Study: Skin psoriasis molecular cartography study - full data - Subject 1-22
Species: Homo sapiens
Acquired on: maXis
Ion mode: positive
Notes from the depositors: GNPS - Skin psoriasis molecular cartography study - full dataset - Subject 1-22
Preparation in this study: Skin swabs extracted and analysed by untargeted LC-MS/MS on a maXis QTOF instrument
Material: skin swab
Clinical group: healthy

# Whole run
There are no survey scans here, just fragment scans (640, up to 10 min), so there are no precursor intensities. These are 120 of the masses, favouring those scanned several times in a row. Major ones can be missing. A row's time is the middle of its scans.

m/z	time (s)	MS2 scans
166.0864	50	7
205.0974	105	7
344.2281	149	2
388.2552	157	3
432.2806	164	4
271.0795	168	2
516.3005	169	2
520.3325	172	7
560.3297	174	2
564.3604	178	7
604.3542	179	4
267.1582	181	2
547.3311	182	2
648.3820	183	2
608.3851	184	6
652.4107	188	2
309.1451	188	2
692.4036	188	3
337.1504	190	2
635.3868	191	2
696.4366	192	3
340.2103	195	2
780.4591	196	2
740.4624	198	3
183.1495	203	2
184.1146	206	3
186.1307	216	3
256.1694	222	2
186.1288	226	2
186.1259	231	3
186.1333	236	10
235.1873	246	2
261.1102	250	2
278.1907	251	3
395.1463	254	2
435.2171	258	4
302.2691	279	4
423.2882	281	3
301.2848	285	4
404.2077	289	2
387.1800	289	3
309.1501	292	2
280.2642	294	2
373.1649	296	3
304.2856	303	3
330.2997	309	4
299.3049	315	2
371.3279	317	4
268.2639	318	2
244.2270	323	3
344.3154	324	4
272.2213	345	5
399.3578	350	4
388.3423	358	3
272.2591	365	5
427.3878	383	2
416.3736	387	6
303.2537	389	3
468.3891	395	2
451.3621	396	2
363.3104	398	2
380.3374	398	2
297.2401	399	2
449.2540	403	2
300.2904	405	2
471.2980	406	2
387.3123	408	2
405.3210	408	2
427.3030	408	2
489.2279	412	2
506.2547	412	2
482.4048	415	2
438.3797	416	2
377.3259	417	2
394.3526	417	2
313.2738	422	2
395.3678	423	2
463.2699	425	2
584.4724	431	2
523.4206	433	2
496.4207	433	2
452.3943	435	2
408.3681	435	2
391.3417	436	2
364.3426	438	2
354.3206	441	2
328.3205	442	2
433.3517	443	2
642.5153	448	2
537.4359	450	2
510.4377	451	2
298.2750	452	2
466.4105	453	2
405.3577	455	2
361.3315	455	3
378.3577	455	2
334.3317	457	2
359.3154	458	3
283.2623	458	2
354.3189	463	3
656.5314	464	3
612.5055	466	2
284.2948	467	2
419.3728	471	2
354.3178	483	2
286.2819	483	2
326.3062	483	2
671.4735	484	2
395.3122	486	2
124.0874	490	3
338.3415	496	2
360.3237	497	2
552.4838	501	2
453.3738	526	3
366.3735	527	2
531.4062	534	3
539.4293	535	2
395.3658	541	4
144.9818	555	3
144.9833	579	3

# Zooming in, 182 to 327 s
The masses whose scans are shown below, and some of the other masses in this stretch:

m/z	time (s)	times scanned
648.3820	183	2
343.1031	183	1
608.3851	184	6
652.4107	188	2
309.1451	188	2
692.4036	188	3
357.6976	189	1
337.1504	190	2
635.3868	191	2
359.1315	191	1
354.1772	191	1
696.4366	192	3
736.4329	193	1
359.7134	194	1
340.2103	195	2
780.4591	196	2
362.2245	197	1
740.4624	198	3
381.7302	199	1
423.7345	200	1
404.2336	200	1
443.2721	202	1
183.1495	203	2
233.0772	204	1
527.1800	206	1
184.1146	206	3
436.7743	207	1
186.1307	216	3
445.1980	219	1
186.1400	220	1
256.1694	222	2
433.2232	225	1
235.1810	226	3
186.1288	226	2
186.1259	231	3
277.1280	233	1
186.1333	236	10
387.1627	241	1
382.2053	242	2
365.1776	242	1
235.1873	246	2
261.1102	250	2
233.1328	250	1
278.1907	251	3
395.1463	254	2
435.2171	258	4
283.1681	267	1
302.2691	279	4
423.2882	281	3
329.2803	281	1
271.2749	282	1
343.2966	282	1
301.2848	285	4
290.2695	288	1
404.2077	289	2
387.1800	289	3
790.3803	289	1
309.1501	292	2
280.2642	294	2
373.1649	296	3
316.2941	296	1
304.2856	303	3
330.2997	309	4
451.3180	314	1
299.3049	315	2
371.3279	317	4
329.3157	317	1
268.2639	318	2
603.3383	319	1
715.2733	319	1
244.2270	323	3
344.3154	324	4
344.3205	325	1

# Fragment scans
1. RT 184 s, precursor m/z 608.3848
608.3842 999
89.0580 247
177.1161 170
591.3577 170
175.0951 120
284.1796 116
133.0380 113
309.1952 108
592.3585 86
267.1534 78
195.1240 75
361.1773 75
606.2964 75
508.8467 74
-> Mass differences fit NH3 to 591.3577. Ion formula probably C26H58NO14+. This scan alone may not settle the call.

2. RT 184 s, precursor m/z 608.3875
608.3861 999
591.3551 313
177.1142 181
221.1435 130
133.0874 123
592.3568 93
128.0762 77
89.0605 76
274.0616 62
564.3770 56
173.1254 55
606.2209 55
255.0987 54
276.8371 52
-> Ion formula probably C26H58NO14+.

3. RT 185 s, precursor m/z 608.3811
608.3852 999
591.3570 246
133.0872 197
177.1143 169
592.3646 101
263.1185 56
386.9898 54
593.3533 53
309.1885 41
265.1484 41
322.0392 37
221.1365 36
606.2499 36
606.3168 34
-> Mass differences fit NH3 to 591.3570. Fragments: 591.3570 C26H55O14+, 309.1885 C14H29O7+, 221.1365 C10H21O5+. Ion formula probably C26H58NO14+.

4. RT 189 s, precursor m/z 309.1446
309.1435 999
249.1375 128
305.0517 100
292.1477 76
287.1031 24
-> Ion formula probably C15H21N2O5+. This scan alone may not settle the call.

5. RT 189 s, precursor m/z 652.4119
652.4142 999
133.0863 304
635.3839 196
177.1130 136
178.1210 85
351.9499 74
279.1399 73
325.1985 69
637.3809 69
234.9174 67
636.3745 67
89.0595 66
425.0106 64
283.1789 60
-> Mass differences fit NH3 to 635.3839. Ion formula probably C28H62NO15+. Likely class: Organooxygen compounds.

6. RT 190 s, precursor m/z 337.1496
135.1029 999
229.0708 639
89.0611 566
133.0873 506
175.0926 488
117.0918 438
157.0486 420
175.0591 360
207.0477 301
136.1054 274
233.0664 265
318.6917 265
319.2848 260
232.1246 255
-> Composition C14H25O9+; not identified further. This scan alone may not settle the call. Some main peaks are unassigned, so the spectrum may be mixed.

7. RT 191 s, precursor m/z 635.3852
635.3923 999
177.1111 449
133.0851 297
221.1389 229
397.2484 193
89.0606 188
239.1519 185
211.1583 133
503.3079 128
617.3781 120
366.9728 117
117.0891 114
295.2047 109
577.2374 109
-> Mass differences fit H2O to 617.3781. Small ions: 89.0606 C4H9O2+. Candidate ion formulas, none certain: C34H55N2O9+ 0.09. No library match.

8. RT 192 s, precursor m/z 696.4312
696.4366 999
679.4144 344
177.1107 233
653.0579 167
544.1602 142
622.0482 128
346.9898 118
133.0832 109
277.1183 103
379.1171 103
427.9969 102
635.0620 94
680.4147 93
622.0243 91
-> Ion formula probably C30H66NO16+. This scan alone may not settle the call.

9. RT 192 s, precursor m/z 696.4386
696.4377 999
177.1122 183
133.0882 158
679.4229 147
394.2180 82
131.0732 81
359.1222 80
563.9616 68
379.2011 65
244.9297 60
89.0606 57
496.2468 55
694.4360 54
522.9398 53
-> Peaks explained: 177.1122 C8H17O4+, 89.0606 C4H9O2+. Ion formula probably C30H66NO16+.

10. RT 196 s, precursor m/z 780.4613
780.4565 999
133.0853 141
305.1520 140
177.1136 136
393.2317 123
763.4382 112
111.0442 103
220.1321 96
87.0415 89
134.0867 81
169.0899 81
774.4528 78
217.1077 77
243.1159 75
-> Mass differences fit NH3 to 763.4382. No formula scored well. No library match.

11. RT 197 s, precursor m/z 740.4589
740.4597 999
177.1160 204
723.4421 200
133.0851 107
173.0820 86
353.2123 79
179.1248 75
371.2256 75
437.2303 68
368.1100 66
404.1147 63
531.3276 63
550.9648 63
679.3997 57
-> Ion formula probably C32H70NO17+. This scan alone may not settle the call.

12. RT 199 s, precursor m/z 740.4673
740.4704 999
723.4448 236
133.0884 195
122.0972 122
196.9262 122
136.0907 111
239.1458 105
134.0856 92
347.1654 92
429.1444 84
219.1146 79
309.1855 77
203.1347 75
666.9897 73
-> Mass differences fit NH3 to 723.4448. Small ions: 122.0972 C8H12N+. No formula scored well. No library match.

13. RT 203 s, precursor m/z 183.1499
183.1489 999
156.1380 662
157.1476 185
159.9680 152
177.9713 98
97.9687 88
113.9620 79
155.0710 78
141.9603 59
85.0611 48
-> Mass differences fit HCN to 156.1380. Composition C10H19N2O+; not identified further. This scan alone may not settle the call.

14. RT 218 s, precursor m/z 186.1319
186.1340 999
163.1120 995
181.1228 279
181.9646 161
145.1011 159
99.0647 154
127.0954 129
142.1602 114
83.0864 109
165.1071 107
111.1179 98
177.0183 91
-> Small ions: 111.1179 C8H15+, 83.0864 C6H11+. No formula scored well. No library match.

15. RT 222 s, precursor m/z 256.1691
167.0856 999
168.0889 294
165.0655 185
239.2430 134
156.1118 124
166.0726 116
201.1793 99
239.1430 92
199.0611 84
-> Composition C17H22NO+; not identified further. Likely class: Benzene and substituted derivatives. This scan alone may not settle the call.

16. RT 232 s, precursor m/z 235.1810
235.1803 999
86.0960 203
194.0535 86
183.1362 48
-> Likely formula C14H22N2O ([M+H]+, ion C14H23N2O+).

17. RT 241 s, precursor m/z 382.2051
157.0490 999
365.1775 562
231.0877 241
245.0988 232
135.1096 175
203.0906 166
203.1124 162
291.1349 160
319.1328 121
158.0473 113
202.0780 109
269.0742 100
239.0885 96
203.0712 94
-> Mass differences fit NH3 to 365.1775. Likely formula C16H28O9 ([M+NH4]+, ion C16H32NO9+). This scan alone may not settle the call.

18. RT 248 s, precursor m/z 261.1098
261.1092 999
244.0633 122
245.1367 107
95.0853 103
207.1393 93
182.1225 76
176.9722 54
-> Ion formula probably C13H18NaO4+. This scan alone may not settle the call.

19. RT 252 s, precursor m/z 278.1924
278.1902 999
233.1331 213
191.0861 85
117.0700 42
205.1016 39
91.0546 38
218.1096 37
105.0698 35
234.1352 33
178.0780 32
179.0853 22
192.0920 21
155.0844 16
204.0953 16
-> Mass differences fit C2H7N to 233.1331. Ion formula probably C20H24N+. This scan alone may not settle the call.

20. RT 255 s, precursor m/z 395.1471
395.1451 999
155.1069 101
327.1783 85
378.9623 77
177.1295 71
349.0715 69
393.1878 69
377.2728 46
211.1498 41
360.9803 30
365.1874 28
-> Composition C21H24NaO6+; not identified further. This ion alone may not settle the call.

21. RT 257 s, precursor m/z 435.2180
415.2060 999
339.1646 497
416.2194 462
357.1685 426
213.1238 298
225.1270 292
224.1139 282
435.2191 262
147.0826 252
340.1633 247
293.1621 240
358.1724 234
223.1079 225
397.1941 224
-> Composition C24H32FO6+; not identified further. Some main peaks are unassigned, so the spectrum may be mixed.

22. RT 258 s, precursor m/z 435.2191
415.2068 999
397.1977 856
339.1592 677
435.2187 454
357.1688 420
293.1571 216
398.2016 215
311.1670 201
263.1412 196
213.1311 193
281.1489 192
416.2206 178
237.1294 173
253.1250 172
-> Tentatively Triamcinolone acetonide, CC1(C)OC2CC3C4CCC5=CC(=O)C=CC5(C)C4(F)C(O)CC3(C)C2(C(=O)CO)O1 (C24H31FO6, [M+H]+). Likely class: Steroids and steroid derivatives.
Candidates for C24H31FO6 [M+H]+, with the chance of each: Triamcinolone acetonide, CC1(C)OC2CC3C4CCC5=CC(=O)C=CC5(C)C4(F)C(O)CC3(C)C2(C(=O)CO)O1, p=0.68; not listed, p=0.32

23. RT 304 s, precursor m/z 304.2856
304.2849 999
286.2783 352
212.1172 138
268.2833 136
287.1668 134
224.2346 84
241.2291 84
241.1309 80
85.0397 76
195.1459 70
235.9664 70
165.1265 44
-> Ion formula probably C17H38NO3+. This scan alone may not settle the call.

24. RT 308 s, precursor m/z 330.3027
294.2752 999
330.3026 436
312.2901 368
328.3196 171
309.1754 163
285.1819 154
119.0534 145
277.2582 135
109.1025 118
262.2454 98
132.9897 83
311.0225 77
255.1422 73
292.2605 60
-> Composition C19H40NO3+; not identified further. This scan alone may not settle the call. Some main peaks are unassigned, so the spectrum may be mixed.

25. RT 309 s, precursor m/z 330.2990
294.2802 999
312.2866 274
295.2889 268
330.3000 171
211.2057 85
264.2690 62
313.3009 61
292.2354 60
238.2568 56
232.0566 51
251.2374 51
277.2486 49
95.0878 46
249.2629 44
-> Composition C19H40NO3+; not identified further. This scan alone may not settle the call.

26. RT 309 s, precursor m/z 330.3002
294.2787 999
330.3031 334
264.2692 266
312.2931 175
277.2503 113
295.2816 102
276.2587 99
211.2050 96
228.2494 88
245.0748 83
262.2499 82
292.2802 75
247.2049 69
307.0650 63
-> Mass differences fit 2 H2O to 294.2787. Composition C19H40NO3+; not identified further. This scan alone may not settle the call.

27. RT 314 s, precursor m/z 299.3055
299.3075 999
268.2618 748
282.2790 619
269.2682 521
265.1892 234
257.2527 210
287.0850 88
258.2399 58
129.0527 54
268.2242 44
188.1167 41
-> Mass differences fit NH3 to 282.2790, CH5N to 268.2618. Likely formula C18H38N2O ([M+H]+, ion C18H39N2O+). This scan alone may not settle the call.
Candidates for C18H38N2O [M+H]+, with the chance of each: N-[3-(methylamino)propyl]tetradecanamide, CCCCCCCCCCCCCC(=O)NCCCNC, p=0.20; not listed, p=0.80

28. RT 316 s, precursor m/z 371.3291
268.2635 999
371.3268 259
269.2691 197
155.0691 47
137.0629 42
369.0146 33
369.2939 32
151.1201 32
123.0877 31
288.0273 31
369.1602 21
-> Ion formula probably C21H43N2O3+.

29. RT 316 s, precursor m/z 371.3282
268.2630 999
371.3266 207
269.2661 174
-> Ion formula probably C21H43N2O3+.

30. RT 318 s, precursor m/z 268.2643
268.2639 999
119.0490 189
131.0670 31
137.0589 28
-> Ion formula probably C17H34NO+. This scan alone may not settle the call.

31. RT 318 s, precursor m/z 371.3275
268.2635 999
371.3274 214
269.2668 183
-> Ion formula probably C21H43N2O3+.

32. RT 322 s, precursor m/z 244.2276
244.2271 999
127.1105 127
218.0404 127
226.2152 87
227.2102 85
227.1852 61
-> Assigned product ions: 226.2152 C14H28NO+, 127.1105 C8H15O+. Likely formula C14H29NO2 ([M+H]+, ion C14H30NO2+).

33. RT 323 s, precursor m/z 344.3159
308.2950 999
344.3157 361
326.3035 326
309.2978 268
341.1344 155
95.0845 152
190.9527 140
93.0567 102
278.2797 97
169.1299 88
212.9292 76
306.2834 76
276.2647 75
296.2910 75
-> Mass differences fit H2O to 326.3035, 2 H2O to 308.2950. Likely formula C20H41NO3 ([M+H]+, ion C20H42NO3+).

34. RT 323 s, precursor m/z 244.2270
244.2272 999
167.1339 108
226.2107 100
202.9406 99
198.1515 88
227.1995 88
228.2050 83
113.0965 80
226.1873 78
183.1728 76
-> Mass differences fit NH3 to 227.1995. Assigned ions: 227.1995 C14H27O2+, 183.1728 C12H23O+, 113.0965 C7H13O+. Ion formula probably C14H30NO2+.

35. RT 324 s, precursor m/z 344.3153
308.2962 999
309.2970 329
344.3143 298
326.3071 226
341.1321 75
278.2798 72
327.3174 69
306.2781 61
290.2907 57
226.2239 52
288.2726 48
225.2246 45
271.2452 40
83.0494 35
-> Composition C20H42NO3+; not identified further. This scan alone may not settle the call.

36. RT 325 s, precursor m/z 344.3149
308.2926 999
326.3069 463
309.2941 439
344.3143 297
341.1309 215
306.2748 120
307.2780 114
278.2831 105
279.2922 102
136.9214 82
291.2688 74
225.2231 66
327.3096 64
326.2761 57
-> Mass differences fit 2 H2O to 308.2926. Likely formula C20H41NO3 ([M+H]+, ion C20H42NO3+). This scan alone may not settle the call.

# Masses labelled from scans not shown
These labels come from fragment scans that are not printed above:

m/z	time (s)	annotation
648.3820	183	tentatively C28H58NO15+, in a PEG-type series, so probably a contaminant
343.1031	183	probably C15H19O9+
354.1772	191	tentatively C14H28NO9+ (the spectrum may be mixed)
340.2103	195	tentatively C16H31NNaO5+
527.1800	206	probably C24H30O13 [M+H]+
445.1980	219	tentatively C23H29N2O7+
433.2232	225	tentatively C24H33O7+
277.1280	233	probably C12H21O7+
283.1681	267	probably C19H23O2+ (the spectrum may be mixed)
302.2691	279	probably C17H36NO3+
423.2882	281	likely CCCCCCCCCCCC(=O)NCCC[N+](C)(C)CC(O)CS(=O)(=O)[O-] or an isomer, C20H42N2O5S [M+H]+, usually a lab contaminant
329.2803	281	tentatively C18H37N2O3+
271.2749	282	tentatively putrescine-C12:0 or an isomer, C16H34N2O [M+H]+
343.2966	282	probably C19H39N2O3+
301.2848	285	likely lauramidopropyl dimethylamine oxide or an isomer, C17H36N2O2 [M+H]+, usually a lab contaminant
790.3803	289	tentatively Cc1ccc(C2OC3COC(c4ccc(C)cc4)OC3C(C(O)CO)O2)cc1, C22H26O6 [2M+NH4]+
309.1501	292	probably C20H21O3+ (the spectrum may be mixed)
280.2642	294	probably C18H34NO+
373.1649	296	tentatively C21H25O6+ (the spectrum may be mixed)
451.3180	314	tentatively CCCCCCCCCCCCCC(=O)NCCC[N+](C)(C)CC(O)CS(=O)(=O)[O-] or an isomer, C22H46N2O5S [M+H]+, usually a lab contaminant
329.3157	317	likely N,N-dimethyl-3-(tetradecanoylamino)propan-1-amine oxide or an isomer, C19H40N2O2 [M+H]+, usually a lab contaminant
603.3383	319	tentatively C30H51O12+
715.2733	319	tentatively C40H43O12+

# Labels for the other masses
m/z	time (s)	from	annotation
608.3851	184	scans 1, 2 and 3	tentatively C26H58NO14+, in a PEG-type series, so probably a contaminant
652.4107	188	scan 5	tentatively C28H62NO15+, in a PEG-type series, so probably a contaminant
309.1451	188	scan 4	tentatively C15H21N2O5+
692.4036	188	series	probably a PEG-type polymer or detergent, one of a series 44.026 Da apart in neutral mass
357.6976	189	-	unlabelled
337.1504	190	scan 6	probably C14H25O9+ (the spectrum may be mixed)
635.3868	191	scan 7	unlabelled
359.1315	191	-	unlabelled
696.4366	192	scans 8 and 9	tentatively C30H66NO16+, in a PEG-type series, so probably a contaminant
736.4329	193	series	probably a PEG-type polymer or detergent, one of a series 44.026 Da apart in neutral mass
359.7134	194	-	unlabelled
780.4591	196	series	probably a PEG-type polymer or detergent, one of a series 44.026 Da apart in neutral mass
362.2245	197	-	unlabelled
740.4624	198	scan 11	tentatively C32H70NO17+, in a PEG-type series, so probably a contaminant
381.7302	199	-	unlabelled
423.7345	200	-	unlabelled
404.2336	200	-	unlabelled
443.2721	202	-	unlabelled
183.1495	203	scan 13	probably C10H19N2O+
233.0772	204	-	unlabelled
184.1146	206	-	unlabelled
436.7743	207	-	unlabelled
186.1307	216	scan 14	unlabelled
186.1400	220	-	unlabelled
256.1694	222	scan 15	probably C17H22NO+
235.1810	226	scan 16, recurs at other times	probably C14H22N2O [M+H]+ (perhaps background, or a peak's tail)
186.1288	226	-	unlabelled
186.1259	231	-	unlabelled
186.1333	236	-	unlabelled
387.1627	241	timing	probably [M+Na]+ of the molecule that gives 382.2053 (C16H28O9)
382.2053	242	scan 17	probably C16H28O9 [M+NH4]+
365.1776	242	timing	probably [M+H]+ of the molecule that gives 382.2053 (C16H28O9)
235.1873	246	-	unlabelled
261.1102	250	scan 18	tentatively C13H18NaO4+
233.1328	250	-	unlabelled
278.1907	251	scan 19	tentatively C20H24N+
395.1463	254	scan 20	probably C21H24NaO6+
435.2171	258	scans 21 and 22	tentatively Triamcinolone acetonide, C24H31FO6 [M+H]+
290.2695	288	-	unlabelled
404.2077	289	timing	probably [M+NH4]+ of the molecule that gives 790.3803 (C22H26O6)
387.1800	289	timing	probably [M+H]+ of the molecule that gives 790.3803 (C22H26O6)
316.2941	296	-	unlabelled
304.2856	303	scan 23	tentatively C17H38NO3+
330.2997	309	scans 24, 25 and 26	probably C19H40NO3+ (the spectrum may be mixed)
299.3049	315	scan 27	probably C18H38N2O [M+H]+
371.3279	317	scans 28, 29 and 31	tentatively C21H43N2O3+
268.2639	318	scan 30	tentatively C17H34NO+
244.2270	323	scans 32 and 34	probably C14H29NO2 [M+H]+
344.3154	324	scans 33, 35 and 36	probably C20H41NO3 [M+H]+
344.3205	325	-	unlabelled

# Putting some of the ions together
- At 242 s, 3 masses probably come from one molecule, C16H28O9: 382.2053 [M+NH4]+, 365.1776 [M+H]+ and 387.1627 [M+Na]+.
- At 289 s, 3 masses probably come from one molecule, tentatively Cc1ccc(C2OC3COC(c4ccc(C)cc4)OC3C(C(O)CO)O2)cc1 (C22H26O6): 790.3803 [2M+NH4]+, 387.1800 [M+H]+ and 404.2077 [M+NH4]+.